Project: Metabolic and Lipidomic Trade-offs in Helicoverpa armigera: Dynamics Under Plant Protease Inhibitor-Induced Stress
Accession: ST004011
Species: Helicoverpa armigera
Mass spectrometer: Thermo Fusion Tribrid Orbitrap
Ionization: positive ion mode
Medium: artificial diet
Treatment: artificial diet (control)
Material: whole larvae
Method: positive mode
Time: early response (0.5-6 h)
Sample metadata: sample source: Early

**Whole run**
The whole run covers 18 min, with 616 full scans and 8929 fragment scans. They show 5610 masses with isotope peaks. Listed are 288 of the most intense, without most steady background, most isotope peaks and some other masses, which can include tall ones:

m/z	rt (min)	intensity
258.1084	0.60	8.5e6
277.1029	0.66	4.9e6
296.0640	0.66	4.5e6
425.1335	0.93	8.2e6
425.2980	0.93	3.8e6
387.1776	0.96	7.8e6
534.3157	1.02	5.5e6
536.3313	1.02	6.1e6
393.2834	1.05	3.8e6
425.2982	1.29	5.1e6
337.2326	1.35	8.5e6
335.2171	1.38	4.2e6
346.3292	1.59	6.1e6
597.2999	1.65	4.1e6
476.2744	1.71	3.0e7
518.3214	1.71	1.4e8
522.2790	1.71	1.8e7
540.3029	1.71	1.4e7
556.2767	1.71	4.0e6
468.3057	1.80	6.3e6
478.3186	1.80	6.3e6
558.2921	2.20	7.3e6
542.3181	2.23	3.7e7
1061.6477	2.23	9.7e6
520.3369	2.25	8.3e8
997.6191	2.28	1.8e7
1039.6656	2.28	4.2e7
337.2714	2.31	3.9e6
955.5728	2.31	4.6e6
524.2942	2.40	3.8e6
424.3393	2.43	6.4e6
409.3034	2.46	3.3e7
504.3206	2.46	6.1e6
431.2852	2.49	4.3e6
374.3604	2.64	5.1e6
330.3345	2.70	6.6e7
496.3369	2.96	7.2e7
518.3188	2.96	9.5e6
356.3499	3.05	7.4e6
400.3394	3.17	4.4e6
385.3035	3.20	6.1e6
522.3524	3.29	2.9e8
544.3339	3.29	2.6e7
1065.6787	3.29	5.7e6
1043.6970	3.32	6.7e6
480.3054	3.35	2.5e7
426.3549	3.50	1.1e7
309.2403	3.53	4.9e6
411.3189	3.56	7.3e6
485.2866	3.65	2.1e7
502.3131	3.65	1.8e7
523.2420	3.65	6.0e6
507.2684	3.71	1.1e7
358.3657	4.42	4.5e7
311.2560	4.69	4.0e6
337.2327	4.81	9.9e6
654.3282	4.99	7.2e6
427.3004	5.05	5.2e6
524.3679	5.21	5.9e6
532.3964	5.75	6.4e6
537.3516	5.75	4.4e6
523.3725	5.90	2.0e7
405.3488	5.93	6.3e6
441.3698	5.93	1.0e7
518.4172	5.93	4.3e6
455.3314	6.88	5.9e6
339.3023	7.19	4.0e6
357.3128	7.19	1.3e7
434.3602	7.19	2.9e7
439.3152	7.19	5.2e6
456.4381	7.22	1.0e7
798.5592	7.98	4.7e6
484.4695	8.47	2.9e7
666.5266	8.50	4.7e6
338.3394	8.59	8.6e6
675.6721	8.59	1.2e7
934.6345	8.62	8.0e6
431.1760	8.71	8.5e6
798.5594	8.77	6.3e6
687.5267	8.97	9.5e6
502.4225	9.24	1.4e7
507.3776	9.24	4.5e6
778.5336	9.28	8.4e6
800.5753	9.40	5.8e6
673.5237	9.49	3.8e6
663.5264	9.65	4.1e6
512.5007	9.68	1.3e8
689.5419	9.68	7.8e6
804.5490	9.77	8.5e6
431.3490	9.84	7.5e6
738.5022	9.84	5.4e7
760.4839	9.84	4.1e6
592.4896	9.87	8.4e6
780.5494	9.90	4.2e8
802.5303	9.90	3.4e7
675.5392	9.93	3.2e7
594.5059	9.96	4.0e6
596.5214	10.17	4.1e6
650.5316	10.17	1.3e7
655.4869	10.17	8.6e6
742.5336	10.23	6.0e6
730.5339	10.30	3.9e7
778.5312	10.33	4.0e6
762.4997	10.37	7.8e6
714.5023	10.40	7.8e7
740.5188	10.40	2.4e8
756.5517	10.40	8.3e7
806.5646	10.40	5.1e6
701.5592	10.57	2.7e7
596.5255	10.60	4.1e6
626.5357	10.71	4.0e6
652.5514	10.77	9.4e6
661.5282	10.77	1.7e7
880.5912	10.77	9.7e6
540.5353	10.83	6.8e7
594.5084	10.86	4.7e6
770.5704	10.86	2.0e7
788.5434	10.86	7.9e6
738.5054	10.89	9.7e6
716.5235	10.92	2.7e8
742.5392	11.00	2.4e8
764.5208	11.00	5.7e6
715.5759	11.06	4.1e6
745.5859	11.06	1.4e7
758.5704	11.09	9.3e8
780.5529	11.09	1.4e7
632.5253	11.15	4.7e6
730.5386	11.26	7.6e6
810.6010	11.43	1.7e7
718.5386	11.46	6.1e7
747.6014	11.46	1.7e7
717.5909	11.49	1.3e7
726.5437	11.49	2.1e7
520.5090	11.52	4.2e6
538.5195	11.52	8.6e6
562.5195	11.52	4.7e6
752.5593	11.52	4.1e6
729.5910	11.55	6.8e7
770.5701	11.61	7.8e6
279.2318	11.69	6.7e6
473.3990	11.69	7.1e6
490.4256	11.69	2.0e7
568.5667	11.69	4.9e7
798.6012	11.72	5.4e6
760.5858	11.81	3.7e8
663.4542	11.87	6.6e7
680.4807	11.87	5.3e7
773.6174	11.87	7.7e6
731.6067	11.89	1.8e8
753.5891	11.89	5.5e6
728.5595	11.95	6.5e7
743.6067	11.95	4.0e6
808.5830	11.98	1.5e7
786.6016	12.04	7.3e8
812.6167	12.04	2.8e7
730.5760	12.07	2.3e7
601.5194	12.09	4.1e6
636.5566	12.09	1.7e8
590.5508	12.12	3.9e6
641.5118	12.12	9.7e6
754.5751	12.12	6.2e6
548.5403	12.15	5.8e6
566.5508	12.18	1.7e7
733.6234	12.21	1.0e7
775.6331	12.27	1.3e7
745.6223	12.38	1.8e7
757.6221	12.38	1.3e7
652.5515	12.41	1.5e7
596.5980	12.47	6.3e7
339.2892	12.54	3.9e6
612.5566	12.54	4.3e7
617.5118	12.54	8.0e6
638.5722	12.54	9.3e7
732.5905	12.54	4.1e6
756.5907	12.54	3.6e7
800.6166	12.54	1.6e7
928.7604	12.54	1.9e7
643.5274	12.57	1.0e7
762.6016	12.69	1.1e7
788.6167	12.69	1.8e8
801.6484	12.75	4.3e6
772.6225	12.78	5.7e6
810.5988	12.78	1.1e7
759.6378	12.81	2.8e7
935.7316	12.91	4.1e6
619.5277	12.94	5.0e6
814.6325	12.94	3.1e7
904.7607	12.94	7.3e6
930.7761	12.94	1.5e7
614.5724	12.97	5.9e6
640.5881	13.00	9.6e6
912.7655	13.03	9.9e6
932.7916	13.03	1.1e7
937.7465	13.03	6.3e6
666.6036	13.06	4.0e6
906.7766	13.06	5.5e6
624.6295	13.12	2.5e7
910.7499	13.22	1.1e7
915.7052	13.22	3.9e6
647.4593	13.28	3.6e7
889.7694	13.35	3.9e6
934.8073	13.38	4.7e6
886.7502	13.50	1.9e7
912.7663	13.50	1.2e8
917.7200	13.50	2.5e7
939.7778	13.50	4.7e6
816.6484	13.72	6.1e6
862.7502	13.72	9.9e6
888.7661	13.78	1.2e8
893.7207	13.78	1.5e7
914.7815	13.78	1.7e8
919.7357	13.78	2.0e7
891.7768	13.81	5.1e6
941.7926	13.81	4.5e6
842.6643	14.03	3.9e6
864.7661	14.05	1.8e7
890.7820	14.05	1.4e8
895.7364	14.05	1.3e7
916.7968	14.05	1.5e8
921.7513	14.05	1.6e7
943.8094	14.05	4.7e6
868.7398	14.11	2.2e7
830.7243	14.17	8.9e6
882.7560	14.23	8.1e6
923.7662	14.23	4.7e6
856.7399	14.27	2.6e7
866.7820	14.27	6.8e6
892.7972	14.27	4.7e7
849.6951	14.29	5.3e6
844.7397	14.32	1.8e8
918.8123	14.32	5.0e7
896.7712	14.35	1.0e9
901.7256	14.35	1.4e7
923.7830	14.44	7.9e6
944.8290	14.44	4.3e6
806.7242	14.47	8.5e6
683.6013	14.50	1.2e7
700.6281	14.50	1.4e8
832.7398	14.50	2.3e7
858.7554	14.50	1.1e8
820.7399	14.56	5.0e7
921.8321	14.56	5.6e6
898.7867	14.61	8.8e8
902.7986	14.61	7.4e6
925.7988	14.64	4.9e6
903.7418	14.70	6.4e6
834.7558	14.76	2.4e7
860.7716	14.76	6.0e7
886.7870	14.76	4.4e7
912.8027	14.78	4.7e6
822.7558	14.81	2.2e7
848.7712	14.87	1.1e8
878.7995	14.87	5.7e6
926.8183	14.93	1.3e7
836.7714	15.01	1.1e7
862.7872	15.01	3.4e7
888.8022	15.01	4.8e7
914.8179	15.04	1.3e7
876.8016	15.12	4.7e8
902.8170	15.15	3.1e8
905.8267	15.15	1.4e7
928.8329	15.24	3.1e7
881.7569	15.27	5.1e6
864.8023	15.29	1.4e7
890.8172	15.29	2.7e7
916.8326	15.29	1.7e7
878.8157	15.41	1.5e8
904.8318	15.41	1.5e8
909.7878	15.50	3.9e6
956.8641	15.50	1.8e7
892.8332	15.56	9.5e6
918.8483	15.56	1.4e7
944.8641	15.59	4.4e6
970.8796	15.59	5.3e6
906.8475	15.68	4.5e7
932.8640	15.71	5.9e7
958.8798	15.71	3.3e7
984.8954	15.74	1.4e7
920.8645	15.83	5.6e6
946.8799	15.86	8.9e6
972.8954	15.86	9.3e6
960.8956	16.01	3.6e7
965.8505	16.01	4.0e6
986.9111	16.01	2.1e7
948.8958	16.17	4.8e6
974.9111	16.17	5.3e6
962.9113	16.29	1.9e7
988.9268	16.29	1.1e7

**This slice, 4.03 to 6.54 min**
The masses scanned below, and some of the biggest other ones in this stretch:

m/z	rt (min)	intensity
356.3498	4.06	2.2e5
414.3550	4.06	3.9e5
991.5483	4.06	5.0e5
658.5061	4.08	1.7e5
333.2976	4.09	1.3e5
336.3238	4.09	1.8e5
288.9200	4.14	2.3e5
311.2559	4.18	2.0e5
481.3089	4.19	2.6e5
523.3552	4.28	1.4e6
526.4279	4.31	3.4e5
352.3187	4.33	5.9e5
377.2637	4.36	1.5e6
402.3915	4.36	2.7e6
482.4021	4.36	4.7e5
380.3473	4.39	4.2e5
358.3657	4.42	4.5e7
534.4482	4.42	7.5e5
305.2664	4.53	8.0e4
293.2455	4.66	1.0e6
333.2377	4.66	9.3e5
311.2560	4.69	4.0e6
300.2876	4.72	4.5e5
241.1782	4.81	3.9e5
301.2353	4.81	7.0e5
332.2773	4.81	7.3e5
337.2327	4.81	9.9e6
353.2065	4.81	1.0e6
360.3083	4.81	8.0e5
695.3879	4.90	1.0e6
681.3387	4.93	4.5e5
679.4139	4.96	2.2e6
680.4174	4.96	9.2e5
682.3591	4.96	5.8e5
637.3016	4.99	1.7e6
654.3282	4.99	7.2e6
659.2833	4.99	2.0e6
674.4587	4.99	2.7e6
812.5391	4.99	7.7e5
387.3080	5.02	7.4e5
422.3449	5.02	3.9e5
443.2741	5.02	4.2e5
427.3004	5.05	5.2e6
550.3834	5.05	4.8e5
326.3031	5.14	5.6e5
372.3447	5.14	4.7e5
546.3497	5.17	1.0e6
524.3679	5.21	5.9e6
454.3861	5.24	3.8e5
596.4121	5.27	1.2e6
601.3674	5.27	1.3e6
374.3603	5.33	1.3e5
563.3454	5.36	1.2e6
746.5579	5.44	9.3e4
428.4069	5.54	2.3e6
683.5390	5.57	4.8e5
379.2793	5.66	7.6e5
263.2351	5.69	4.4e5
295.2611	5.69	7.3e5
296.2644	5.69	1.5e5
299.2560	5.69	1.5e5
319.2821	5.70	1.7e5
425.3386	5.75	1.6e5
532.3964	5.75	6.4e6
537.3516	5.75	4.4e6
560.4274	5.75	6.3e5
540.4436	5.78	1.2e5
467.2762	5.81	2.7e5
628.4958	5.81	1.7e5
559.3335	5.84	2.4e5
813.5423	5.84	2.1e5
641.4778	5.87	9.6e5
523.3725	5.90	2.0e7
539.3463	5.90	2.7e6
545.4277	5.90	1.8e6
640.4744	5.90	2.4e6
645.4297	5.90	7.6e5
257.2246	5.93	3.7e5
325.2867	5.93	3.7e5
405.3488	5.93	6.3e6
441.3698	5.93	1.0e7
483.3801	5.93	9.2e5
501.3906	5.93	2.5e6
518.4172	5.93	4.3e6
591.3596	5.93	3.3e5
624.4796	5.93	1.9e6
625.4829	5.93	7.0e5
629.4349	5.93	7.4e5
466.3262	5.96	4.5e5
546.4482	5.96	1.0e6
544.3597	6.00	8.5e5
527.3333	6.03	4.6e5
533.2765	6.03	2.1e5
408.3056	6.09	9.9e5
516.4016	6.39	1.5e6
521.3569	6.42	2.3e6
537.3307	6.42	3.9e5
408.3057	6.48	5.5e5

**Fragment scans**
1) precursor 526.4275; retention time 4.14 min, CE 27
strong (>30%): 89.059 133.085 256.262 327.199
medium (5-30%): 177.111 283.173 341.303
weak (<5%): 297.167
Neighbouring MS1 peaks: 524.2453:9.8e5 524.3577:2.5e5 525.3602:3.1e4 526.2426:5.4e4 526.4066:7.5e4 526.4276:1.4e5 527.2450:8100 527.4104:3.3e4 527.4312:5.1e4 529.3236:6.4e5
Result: Best ion formula, uncertain: C27H60NO8+. Class: Organooxygen compounds. The spectrum may be mixed.
Peaks:
m/z 256.262 C16H34NO+
m/z 283.173 C12H27O7+
m/z 327.199 C14H31O8+

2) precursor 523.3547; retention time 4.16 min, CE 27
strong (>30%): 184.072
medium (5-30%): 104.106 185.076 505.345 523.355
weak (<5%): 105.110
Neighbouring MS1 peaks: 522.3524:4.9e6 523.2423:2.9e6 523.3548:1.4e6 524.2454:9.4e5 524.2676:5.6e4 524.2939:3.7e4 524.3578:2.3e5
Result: Best ion formula, uncertain: C26H53NO7P+. What was isolated is the M+1 isotope of that ion. The spectrum may be mixed.

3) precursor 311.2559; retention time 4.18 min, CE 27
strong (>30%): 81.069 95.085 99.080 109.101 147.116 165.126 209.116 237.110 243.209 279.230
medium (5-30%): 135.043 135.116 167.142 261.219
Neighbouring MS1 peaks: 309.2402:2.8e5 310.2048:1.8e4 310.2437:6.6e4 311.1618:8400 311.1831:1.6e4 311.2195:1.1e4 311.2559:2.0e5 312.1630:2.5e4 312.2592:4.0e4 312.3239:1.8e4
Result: Tentatively the lipid FA 18:2;O methyl ester (C19H34O3, [M+H]+).
Peaks:
m/z 81.069 C6H9+
m/z 95.085 C7H11+
m/z 99.080 C6H11O+
m/z 109.101 C8H13+
m/z 135.116 C10H15+
m/z 147.116 C11H15+
m/z 165.126 C11H17O+
m/z 167.142 C11H19O+
m/z 243.209 C18H27+
m/z 261.219 C18H29O+
m/z 279.230 C18H31O2+ loss of CH4O

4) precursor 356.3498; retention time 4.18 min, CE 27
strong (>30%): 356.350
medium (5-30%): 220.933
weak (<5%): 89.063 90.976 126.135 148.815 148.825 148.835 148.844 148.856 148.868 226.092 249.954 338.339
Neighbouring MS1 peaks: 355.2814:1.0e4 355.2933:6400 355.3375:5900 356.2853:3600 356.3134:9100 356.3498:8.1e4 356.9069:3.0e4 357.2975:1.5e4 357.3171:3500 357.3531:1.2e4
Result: Best ion formula, uncertain: C22H46NO2+.

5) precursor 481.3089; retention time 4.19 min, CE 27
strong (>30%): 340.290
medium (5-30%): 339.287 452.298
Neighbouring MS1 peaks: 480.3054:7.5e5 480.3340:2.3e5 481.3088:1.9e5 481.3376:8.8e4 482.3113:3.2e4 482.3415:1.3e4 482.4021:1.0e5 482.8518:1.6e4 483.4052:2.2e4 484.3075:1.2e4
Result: Ion formula C23H47NO7P+; adduct and structure open. What was isolated is the M+1 isotope of that ion.

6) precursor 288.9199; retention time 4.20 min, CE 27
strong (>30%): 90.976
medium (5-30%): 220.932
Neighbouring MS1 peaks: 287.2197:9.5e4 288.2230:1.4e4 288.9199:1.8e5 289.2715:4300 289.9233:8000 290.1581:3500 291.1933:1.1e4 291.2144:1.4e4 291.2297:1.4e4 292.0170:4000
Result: Reads as inorganic or metal-containing ion.

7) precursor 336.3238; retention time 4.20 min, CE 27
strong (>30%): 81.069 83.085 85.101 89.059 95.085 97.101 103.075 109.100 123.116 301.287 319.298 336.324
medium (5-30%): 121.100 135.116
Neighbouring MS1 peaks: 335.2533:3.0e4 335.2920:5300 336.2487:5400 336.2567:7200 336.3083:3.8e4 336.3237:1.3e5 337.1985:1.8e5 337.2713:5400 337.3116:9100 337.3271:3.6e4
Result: Ion formula C22H42NO+; adduct and structure open.
Peaks:
m/z 81.069 C6H9+
m/z 83.085 C6H11+
m/z 85.101 C6H13+
m/z 95.085 C7H11+
m/z 97.101 C7H13+
m/z 109.100 C8H13+
m/z 121.100 C9H13+
m/z 123.116 C9H15+
m/z 135.116 C10H15+
m/z 301.287 C22H37+ loss of H2O + NH3
m/z 319.298 C22H39O+ loss of NH3
m/z 336.324 C22H42NO+ precursor

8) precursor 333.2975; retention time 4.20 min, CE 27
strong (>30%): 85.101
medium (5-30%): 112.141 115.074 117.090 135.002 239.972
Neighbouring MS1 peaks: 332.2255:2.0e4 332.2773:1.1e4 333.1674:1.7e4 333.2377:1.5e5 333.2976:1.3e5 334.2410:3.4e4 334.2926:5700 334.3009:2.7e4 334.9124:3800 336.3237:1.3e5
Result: Ion C19H41O4+, likely [M+H]+ of C19H40O4; structure open. This scan alone may not settle the call. The spectrum may be mixed.
Peaks:
m/z 85.101 C6H13+
m/z 115.074 C6H11O2+
m/z 117.090 C6H13O2+

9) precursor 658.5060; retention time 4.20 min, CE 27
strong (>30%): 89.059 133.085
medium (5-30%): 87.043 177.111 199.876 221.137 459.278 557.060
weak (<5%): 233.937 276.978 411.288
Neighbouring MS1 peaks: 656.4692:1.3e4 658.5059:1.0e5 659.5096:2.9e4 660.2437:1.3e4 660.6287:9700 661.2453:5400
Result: Ion C33H72NO11+, likely [M+NH4]+ of C33H68O11; structure open. Class: Organooxygen compounds.
Ranked candidates for C33H68O11 [M+NH4]+:
0.23 C13-Alcohol-10-ethoxylate, CCCCCCCCCCCCCOCCOCCOCCOCCOCCOCCOCCOCCOCCOCCO
0.20 CCCCCCCCCCCC(C)OCCOCCOCCOCCOCCOCCOCCOCCOCCOCCO
0.05 CC(C)CCCCCCCCCCOCCOCCOCCOCCOCCOCCOCCOCCOCCOCCO
0.52 something else
Peaks:
m/z 87.043 C4H7O2+
m/z 89.059 C4H9O2+
m/z 133.085 C6H13O3+
m/z 177.111 C8H17O4+
m/z 221.137 C10H21O5+
m/z 459.278 C20H43O11+

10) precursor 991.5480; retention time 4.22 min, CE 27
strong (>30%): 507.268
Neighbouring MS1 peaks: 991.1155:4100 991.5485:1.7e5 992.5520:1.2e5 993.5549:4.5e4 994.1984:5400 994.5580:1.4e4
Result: [2M+Na]+ of C29H40O6; best candidate, uncertain: CCCc1ccc(C2OC(C(O)CO)C3OC(c4ccc(CCC)cc4)OC(CCC)C3O2)cc1. This ion alone may not settle the call.

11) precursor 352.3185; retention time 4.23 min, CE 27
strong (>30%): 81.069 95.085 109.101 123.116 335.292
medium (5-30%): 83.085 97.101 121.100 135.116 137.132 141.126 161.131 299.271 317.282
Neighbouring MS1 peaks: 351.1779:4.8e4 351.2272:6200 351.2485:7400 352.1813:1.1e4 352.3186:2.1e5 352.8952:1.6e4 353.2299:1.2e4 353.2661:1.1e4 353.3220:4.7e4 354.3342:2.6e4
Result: Tentatively the lipid FA 22:3 (C22H38O2, [M+NH4]+).
Peaks:
m/z 81.069 C6H9+
m/z 83.085 C6H11+
m/z 95.085 C7H11+
m/z 97.101 C7H13+
m/z 109.101 C8H13+
m/z 121.100 C9H13+
m/z 123.116 C9H15+
m/z 135.116 C10H15+
m/z 137.132 C10H17+
m/z 141.126 C9H17O+
m/z 161.131 C12H17+
m/z 299.271 C22H35+ loss of 2 H2O + NH3
m/z 317.282 C22H37O+ loss of H2O + NH3
m/z 335.292 C22H39O2+ loss of NH3

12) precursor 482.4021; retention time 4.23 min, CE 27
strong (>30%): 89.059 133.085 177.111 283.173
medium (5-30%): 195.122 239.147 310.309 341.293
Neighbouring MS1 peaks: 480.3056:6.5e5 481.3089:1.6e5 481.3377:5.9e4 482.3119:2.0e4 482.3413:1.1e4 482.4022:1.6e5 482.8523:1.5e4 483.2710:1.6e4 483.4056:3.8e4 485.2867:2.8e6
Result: Ion C25H56NO7+, likely [M+NH4]+ of C25H52O7; structure open.
Ranked candidates for C25H52O7 [M+NH4]+:
0.13 CCCCCCCCCCCCCOCCOCCOCCOCCOCCOCCO
0.07 CCCCCCCCCCCC(C)OCCOCCOCCOCCOCCOCCO (in silico)
0.80 something else
Peaks:
m/z 195.122 C8H19O5+
m/z 239.147 C10H23O6+
m/z 283.173 C12H27O7+

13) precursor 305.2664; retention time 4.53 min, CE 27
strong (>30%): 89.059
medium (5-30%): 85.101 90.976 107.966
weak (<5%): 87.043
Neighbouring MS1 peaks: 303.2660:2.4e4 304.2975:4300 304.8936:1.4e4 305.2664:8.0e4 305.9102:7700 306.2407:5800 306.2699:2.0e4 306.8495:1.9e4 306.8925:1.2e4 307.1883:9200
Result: By mass alone: 89.059 C4H9O2+, 85.101 C6H13+. Possible markers: 89.059 (polyethylene glycol unit). Candidate ion formulas, none certain: C17H37O4+, score 0.21. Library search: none.

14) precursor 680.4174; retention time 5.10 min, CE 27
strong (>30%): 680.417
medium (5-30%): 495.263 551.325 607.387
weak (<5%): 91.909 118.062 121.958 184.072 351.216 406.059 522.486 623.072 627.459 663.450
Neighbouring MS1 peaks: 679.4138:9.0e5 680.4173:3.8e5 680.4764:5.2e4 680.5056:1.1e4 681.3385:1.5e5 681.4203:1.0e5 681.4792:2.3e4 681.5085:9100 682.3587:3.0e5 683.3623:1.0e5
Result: Candidate ion formulas, none certain: C40H58NO8+, score 0.11. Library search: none.

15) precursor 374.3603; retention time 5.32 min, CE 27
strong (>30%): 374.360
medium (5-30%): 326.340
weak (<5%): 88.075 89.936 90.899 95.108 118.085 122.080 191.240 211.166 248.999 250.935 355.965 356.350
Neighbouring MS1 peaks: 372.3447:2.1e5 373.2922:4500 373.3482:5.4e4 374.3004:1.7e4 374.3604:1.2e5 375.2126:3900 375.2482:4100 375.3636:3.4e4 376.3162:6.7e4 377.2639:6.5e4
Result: [M+H]+ of C22H47NO3; a weak lead is N,N-bis(2-hydroxyethyl)octadecan-1-amine oxide, CCCCCCCCCCCCCCCCCC[N+]([O-])(CCO)CCO or something close to it. Class: Organonitrogen compounds.
Peaks:
m/z 88.075 C4H10NO+
m/z 118.085 C5H12NO2+
m/z 122.080 C4H12NO3+
m/z 326.340 C21H44NO+ loss of CH4O2
m/z 356.350 C22H46NO2+ loss of H2O
m/z 374.360 C22H48NO3+ precursor

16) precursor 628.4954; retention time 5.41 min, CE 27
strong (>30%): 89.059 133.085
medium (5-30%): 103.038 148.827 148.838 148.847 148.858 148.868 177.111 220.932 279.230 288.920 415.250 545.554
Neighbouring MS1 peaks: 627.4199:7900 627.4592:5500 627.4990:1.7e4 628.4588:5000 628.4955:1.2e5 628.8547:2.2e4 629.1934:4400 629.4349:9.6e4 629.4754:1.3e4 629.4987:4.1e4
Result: [M+NH4]+ of C32H66O10; a weak lead is CCCCCCCCCCCCCCOCCOCCOCCOCCOCCOCCOCCOCCOCCO or something close to it. Class: Organooxygen compounds.
Peaks:
m/z 89.059 C4H9O2+
m/z 103.038 C4H7O3+
m/z 133.085 C6H13O3+
m/z 177.111 C8H17O4+
m/z 279.230 C18H31O2+
m/z 415.250 C18H39O10+

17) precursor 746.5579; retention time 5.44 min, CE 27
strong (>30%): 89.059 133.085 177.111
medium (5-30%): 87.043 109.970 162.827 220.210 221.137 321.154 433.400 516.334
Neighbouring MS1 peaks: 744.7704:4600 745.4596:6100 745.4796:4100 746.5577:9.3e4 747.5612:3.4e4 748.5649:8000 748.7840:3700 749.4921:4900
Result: Ion C37H80NO13+, likely [M+NH4]+ of C37H76O13; structure open. Class: Organooxygen compounds.
Ranked candidates for C37H76O13 [M+NH4]+:
0.46 CCCCCCCCCCCCCOCCOCCOCCOCCOCCOCCOCCOCCOCCOCCOCCOCCO
0.04 CC(C)CCCCCCCCCCOCCOCCOCCOCCOCCOCCOCCOCCOCCOCCOCCOCCO
0.50 something else
Peaks:
m/z 87.043 C4H7O2+
m/z 89.059 C4H9O2+
m/z 133.085 C6H13O3+
m/z 177.111 C8H17O4+
m/z 221.137 C10H21O5+
m/z 321.154 C14H25O8+
m/z 516.334 C23H50NO11+

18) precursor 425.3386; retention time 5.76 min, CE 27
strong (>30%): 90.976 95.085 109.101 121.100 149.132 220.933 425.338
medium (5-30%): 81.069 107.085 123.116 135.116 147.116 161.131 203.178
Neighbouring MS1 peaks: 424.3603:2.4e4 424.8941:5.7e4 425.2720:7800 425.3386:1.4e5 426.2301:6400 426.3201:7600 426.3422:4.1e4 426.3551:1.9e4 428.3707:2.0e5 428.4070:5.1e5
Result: Best ion formula, uncertain: C29H45O2+.
Peaks:
m/z 81.069 C6H9+
m/z 95.085 C7H11+
m/z 107.085 C8H11+
m/z 109.101 C8H13+
m/z 121.100 C9H13+
m/z 123.116 C9H15+
m/z 135.116 C10H15+
m/z 147.116 C11H15+
m/z 149.132 C11H17+
m/z 161.131 C12H17+
m/z 203.178 C15H23+
m/z 425.338 C29H45O2+ precursor

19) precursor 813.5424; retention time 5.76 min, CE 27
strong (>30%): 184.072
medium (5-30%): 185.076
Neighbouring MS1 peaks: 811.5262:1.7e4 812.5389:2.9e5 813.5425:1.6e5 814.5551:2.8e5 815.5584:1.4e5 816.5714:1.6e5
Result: Best ion formula, uncertain: C44H79NO10P+. What was isolated is the M+1 isotope of that ion.

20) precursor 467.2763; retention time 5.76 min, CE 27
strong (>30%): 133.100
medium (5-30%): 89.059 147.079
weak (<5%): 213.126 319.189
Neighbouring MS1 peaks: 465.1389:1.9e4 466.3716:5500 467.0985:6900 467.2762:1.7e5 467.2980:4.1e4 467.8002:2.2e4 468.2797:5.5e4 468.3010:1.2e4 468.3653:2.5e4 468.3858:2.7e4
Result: By mass alone: 133.100 C10H13+, 89.059 C4H9O2+. Candidate ion formulas, none certain: C22H44O8P+, score 0.32; C29H39O5+, score 0.14; C24H39N2O7+, score 0.14. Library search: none.

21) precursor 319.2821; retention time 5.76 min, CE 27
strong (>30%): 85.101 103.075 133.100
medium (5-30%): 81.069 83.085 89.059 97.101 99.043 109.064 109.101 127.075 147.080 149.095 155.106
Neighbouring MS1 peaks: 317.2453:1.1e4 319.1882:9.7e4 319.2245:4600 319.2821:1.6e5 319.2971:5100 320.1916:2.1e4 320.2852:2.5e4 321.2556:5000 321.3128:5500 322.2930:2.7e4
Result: Ion C18H39O4+, likely [M+H]+ of C18H38O4; structure open. Class: Organooxygen compounds. This scan alone may not settle the call.
Peaks:
m/z 81.069 C6H9+
m/z 83.085 C6H11+
m/z 85.101 C6H13+
m/z 97.101 C7H13+
m/z 99.043 C5H7O2+
m/z 103.075 C5H11O2+
m/z 109.064 C7H9O+
m/z 109.101 C8H13+
m/z 127.075 C7H11O2+
m/z 133.100 C10H13+
m/z 155.106 C9H15O2+

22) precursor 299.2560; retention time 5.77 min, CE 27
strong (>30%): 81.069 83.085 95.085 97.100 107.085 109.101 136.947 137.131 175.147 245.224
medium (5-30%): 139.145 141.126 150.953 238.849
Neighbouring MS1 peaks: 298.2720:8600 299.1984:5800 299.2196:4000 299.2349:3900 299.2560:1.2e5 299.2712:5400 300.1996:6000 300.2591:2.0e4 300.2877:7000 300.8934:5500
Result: Best ion formula, uncertain: C18H35O3+. This scan alone may not settle the call.
Peaks:
m/z 81.069 C6H9+
m/z 83.085 C6H11+
m/z 95.085 C7H11+
m/z 97.100 C7H13+
m/z 107.085 C8H11+
m/z 109.101 C8H13+
m/z 137.131 C10H17+
m/z 141.126 C9H17O+
m/z 245.224 C18H29+ loss of 3 H2O

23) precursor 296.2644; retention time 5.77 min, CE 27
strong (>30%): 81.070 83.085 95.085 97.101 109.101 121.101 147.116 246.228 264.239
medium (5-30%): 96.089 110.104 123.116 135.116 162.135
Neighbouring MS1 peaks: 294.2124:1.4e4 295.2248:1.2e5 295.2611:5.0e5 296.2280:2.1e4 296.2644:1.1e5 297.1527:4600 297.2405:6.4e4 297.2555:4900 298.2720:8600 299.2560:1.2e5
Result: Best ion formula, uncertain: C19H35O2+. What was isolated is the M+1 isotope of that ion.

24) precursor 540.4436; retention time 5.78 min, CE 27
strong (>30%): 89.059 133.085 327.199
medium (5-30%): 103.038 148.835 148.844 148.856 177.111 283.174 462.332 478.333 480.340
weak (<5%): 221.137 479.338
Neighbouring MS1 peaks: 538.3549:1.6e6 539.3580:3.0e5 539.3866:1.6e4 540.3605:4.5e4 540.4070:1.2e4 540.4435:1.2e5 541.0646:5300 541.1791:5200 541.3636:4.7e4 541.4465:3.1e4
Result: [M+NH4]+ of C28H58O8; a weak lead is CCCCCCCCCCCCCCOCCOCCOCCOCCOCCOCCOCCO or something close to it. Class: Organooxygen compounds.
Peaks:
m/z 103.038 C4H7O3+
m/z 283.174 C12H27O7+
m/z 327.199 C14H31O8+

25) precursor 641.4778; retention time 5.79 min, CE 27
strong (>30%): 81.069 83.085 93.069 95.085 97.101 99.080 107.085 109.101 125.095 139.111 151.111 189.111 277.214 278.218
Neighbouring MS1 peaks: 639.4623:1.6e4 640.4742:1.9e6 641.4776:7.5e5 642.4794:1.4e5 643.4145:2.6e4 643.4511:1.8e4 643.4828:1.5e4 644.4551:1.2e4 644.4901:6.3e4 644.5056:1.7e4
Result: By mass alone: 109.101 C8H13+, 107.085 C8H11+, 97.101 C7H13+, 95.085 C7H11+, 93.069 C7H9+, 83.085 C6H11+, 81.069 C6H9+. Formula: undetermined. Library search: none.

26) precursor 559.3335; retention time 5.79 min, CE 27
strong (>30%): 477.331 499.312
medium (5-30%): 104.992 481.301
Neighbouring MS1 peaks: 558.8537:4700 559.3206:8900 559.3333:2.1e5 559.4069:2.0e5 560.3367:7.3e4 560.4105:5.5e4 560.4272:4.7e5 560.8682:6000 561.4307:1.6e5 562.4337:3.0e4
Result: Mass differences fit C2H4O2 to 499.312. Candidate ion formulas, none certain: C29H48N2NaO7+, score 0.08. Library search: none. The spectrum may be mixed.

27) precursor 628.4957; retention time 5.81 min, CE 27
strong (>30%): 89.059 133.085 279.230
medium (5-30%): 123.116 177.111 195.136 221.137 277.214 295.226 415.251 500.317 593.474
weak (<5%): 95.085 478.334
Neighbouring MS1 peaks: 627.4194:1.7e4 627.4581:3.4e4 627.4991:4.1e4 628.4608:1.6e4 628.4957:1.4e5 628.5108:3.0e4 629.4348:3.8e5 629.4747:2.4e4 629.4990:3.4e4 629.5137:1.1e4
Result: [M+NH4]+ of C32H66O10; a weak lead is CCCCCCCCCCCCCCOCCOCCOCCOCCOCCOCCOCCOCCOCCO or something close to it. Class: Organooxygen compounds.
Peaks:
m/z 89.059 C4H9O2+
m/z 95.085 C7H11+
m/z 123.116 C9H15+
m/z 133.085 C6H13O3+
m/z 177.111 C8H17O4+
m/z 195.136 C12H19O2+
m/z 221.137 C10H21O5+
m/z 277.214 C18H29O2+
m/z 279.230 C18H31O2+
m/z 295.226 C18H31O3+
m/z 415.251 C18H39O10+

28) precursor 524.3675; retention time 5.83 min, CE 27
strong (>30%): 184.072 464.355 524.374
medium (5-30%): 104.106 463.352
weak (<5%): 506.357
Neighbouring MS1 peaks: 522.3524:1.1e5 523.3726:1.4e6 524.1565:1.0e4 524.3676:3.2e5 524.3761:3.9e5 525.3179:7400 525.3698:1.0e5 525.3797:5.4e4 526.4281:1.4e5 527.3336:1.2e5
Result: Best ion formula, uncertain: C26H55NO7P+. The spectrum may be mixed.

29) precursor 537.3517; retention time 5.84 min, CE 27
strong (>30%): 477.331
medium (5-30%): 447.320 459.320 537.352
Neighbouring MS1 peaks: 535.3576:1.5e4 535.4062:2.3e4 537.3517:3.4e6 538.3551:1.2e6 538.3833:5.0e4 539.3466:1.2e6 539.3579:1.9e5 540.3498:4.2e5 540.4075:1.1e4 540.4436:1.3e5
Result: Best ion formula, uncertain: C32H50NaO5+.
Ranked candidates for C32H50O5 [M+Na]+:
0.37 Alisol B 23-acetate, CC(=O)OC(CC(C)C1=C2CC(O)C3C4(C)CCC(=O)C(C)(C)C4CCC3(C)C2(C)CC1)C1OC1(C)C
0.09 Integracide B, C=C(CCC(C)C1CC=C2C3=C(C(O)C(OC(C)=O)C21C)C1(C)CC(O)C(O)C(C)(C)C1CC3)C(C)C
0.54 something else
Peaks:
m/z 477.331 C30H46NaO3+ loss of C2H4O2
m/z 537.352 C32H50NaO5+ precursor

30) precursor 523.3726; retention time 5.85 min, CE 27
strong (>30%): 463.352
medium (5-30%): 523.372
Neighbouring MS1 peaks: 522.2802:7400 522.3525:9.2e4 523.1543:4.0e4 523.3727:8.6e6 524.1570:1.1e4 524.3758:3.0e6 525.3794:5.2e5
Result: Ion C32H52NaO4+, likely [M+Na]+ of C32H52O4; structure open. This scan alone may not settle the call.
Peaks:
m/z 463.352 C30H48NaO2+ loss of C2H4O2
m/z 523.372 C32H52NaO4+ precursor

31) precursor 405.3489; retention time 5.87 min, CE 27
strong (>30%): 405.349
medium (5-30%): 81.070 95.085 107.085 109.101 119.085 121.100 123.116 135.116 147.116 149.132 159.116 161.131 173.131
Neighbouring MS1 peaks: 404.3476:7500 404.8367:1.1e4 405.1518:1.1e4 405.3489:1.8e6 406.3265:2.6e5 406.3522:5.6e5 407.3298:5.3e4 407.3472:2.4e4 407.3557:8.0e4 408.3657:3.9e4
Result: Best ion formula, uncertain: C30H45+.
Peaks:
m/z 81.070 C6H9+
m/z 95.085 C7H11+
m/z 107.085 C8H11+
m/z 109.101 C8H13+
m/z 119.085 C9H11+
m/z 121.100 C9H13+
m/z 123.116 C9H15+
m/z 135.116 C10H15+
m/z 147.116 C11H15+
m/z 149.132 C11H17+
m/z 159.116 C12H15+
m/z 161.131 C12H17+
m/z 173.131 C13H17+
m/z 405.349 C30H45+ precursor

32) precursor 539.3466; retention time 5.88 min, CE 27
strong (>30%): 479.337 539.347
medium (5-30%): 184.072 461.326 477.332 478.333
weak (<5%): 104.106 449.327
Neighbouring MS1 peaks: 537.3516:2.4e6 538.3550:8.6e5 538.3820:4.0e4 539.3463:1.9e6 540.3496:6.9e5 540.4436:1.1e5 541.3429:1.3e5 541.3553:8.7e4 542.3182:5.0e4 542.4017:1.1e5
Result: Appears at about the same time as scan 30, and the two masses fit one molecule, C32H52O4, as [M+Na]+ there and [M+K]+ here. The ion is then C32H52KO4+.

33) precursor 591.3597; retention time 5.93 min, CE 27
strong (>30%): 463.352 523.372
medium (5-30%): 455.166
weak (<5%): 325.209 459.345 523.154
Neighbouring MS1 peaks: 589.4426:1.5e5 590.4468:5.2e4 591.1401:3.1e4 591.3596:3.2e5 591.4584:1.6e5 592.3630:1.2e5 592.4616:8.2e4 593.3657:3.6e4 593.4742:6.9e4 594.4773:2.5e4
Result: Candidate ion formulas, none certain: C37H52O4P+, score 0.11. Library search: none.

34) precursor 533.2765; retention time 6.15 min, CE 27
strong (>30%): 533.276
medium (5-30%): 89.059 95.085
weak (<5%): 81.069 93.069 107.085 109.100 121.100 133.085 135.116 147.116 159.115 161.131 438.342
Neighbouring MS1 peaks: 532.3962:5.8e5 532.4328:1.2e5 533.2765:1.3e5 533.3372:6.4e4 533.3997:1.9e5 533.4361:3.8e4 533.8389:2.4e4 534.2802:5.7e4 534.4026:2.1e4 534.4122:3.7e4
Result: By mass alone: 147.116 C11H15+, 109.100 C8H13+, 95.085 C7H11+, 89.059 C4H9O2+. Possible markers: 89.059 (polyethylene glycol unit). Candidate ion formulas, none certain: C29H41O9+, score 0.25. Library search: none. The spectrum may be mixed.

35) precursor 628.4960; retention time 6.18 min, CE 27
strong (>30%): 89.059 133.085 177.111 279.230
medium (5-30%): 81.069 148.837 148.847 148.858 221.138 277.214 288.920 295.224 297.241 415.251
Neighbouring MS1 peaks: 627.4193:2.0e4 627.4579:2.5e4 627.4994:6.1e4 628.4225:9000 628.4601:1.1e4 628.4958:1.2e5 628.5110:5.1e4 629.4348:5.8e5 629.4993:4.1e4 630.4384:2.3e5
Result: [M+NH4]+ of C32H66O10; a weak lead is CCCCCCCCCCCCCCOCCOCCOCCOCCOCCOCCOCCOCCOCCO or something close to it. Class: Organooxygen compounds.
Peaks:
m/z 81.069 C6H9+
m/z 89.059 C4H9O2+
m/z 133.085 C6H13O3+
m/z 177.111 C8H17O4+
m/z 221.138 C10H21O5+
m/z 277.214 C18H29O2+
m/z 279.230 C18H31O2+
m/z 295.224 C18H31O3+
m/z 297.241 C18H33O3+
m/z 415.251 C18H39O10+

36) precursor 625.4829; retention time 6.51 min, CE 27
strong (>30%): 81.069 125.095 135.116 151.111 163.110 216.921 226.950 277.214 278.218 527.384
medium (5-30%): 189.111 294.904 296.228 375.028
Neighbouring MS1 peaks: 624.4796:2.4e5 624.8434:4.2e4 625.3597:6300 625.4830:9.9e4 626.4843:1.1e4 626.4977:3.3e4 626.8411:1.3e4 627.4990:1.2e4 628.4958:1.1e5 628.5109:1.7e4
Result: By mass alone: 135.116 C10H15+, 81.069 C6H9+. Formula: undetermined. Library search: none.

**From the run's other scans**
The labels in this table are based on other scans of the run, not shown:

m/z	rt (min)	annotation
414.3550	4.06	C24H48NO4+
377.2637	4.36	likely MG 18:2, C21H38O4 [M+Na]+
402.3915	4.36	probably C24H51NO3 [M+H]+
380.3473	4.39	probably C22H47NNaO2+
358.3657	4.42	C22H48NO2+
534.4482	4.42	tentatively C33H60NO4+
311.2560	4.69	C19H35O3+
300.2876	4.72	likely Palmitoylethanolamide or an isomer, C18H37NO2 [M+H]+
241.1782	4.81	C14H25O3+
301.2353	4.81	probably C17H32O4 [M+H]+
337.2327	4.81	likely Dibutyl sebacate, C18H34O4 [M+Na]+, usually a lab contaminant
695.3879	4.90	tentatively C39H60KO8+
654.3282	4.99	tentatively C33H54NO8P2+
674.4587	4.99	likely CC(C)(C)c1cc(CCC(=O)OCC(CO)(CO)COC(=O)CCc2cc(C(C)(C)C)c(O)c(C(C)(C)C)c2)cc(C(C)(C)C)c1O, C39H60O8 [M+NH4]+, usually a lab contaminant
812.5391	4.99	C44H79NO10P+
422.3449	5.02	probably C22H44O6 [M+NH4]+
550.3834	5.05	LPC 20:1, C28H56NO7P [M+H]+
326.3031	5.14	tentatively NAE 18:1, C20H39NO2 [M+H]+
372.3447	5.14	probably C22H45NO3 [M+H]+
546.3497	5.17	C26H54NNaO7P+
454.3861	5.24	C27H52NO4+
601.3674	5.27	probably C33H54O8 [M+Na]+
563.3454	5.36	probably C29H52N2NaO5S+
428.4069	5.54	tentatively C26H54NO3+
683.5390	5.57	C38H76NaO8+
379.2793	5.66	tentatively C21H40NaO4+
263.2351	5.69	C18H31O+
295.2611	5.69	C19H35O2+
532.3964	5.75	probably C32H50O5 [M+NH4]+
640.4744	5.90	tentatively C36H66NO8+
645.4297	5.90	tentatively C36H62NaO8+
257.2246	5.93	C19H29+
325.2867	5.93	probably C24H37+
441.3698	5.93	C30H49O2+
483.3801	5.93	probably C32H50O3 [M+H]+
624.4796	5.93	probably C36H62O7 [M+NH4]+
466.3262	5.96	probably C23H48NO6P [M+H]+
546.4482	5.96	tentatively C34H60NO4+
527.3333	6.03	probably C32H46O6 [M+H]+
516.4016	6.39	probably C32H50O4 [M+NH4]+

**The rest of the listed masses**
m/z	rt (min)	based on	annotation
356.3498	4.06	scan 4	tentatively C22H46NO2+
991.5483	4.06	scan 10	tentatively CCCc1ccc(C2OC(C(O)CO)C3OC(c4ccc(CCC)cc4)OC(CCC)C3O2)cc1, C29H40O6 [2M+Na]+
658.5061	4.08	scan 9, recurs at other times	probably C33H68O11 [M+NH4]+ (perhaps background, or a peak's tail)
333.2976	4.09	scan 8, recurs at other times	probably C19H40O4 [M+H]+ (the spectrum may be mixed) (perhaps background, or a peak's tail)
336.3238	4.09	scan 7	C22H42NO+
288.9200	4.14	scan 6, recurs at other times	probably an inorganic or metal-containing ion (perhaps background, or a peak's tail)
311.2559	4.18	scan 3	tentatively FA 18:2;O methyl ester, C19H34O3 [M+H]+
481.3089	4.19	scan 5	perhaps an isotope peak of C23H47NO7P+
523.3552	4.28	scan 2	perhaps an isotope peak of C26H53NO7P+
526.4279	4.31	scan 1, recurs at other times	tentatively C27H60NO8+ (the spectrum may be mixed) (perhaps background, or a peak's tail)
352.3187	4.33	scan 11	tentatively FA 22:3, C22H38O2 [M+NH4]+
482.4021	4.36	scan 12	probably C25H52O7 [M+NH4]+
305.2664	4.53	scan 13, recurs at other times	no label (perhaps background, or a peak's tail)
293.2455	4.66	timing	probably [M+H-H2O]+ of the molecule that gives 311.2560 (C19H34O3)
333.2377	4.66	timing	probably [M+Na]+ of the molecule that gives 311.2560 (C19H34O3)
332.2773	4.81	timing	probably [M+NH4]+ of the molecule that gives 337.2327 (likely Dibutyl sebacate), usually a lab contaminant
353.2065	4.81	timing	probably [M+K]+ of the molecule that gives 337.2327 (likely Dibutyl sebacate), usually a lab contaminant
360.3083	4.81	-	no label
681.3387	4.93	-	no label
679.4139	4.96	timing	probably [M+Na]+ of the molecule that gives 674.4587 (C39H60O8), usually a lab contaminant
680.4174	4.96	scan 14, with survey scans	probably an isotope peak of 679.4139
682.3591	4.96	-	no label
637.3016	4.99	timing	probably [M+H]+ of the molecule that gives 654.3282 (tentatively C33H50O8P2)
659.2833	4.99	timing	probably [M+Na]+ of the molecule that gives 654.3282 (tentatively C33H50O8P2)
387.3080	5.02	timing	probably [M+H-H2O]+ of the molecule that gives 422.3449 (C22H44O6)
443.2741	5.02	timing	probably [M+K]+ of the molecule that gives 422.3449 (C22H44O6)
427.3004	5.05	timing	probably [M+Na]+ of the molecule that gives 422.3449 (C22H44O6)
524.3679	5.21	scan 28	tentatively C26H55NO7P+ (the spectrum may be mixed)
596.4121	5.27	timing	probably [M+NH4]+ of the molecule that gives 601.3674 (C33H54O8)
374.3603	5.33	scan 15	tentatively N,N-bis(2-hydroxyethyl)octadecan-1-amine oxide or an isomer, C22H47NO3 [M+H]+, usually a lab contaminant
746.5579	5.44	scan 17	probably C37H76O13 [M+NH4]+
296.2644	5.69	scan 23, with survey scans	probably an isotope peak of 295.2611
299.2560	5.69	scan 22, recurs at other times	tentatively C18H35O3+ (perhaps background, or a peak's tail)
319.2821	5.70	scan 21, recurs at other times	probably C18H38O4 [M+H]+ (perhaps background, or a peak's tail)
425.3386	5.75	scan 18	tentatively C29H45O2+
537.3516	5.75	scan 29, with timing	probably [M+Na]+ of the molecule that gives 532.3964 (C32H50O5)
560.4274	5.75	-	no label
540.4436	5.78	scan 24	tentatively CCCCCCCCCCCCCCOCCOCCOCCOCCOCCOCCOCCO or an isomer, C28H58O8 [M+NH4]+, usually a lab contaminant
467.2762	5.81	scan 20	no label
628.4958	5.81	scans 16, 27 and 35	tentatively CCCCCCCCCCCCCCOCCOCCOCCOCCOCCOCCOCCOCCOCCO or an isomer, C32H66O10 [M+NH4]+, usually a lab contaminant
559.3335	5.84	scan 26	no label
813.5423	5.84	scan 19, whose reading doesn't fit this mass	no label
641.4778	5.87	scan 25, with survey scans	probably an isotope peak of 640.4744
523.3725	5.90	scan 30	probably C32H52O4 [M+Na]+
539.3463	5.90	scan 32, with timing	probably [M+K]+ of the molecule that gives 523.3725 (C32H52O4)
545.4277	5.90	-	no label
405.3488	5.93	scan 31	tentatively C30H45+
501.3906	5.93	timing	probably [M+H]+ of the molecule that gives 523.3725 (C32H52O4)
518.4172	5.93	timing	probably [M+NH4]+ of the molecule that gives 523.3725 (C32H52O4)
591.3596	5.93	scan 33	no label
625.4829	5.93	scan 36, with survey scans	probably an isotope peak of 624.4796
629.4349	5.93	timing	probably [M+Na]+ of the molecule that gives 624.4796 (C36H62O7)
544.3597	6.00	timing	probably [M+NH4]+ of the molecule that gives 527.3333 (C32H46O6)
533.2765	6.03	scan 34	no label
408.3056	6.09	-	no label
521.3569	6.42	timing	probably [M+Na]+ of the molecule that gives 516.4016 (C32H50O4)
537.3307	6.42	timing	probably [M+K]+ of the molecule that gives 516.4016 (C32H50O4)
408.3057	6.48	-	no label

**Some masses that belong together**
- At 4.69 min, 3 masses probably come from one molecule, C19H34O3: 311.2560 [M+H]+, 333.2377 [M+Na]+ and 293.2455 [M+H-H2O]+.
- At 4.81 min, 3 masses probably come from one molecule, likely Dibutyl sebacate (C18H34O4), usually a lab contaminant: 337.2327 [M+Na]+, 332.2773 [M+NH4]+ and 353.2065 [M+K]+.
- At 4.99 min, 2 masses probably come from one molecule, likely CC(C)(C)c1cc(CCC(=O)OCC(CO)(CO)COC(=O)CCc2cc(C(C)(C)C)c(O)c(C(C)(C)C)c2)cc(C(C)(C)C)c1O (C39H60O8), usually a lab contaminant: 674.4587 [M+NH4]+ and 679.4139 [M+Na]+.
- At 4.99 min, 3 masses probably come from one molecule, C33H50O8P2: 654.3282 [M+NH4]+, 637.3016 [M+H]+ and 659.2833 [M+Na]+.
- At 5.02 min, 4 masses probably come from one molecule, C22H44O6: 422.3449 [M+NH4]+, 427.3004 [M+Na]+, 443.2741 [M+K]+ and 387.3080 [M+H-H2O]+.
- At 5.27 min, 2 masses probably come from one molecule, C33H54O8: 601.3674 [M+Na]+ and 596.4121 [M+NH4]+.
- At 5.75 min, 2 masses probably come from one molecule, C32H50O5: 532.3964 [M+NH4]+ and 537.3516 [M+Na]+.
- At 5.90 min, 4 masses probably come from one molecule, C32H52O4: 523.3725 [M+Na]+, 501.3906 [M+H]+, 518.4172 [M+NH4]+ and 539.3463 [M+K]+.
- At 5.93 min, 2 masses probably come from one molecule, C36H62O7: 624.4796 [M+NH4]+ and 629.4349 [M+Na]+.
- At 6.03 min, 2 masses probably come from one molecule, C32H46O6: 527.3333 [M+H]+ and 544.3597 [M+NH4]+.
- At 6.39 min, 3 masses probably come from one molecule, C32H50O4: 516.4016 [M+NH4]+, 521.3569 [M+Na]+ and 537.3307 [M+K]+.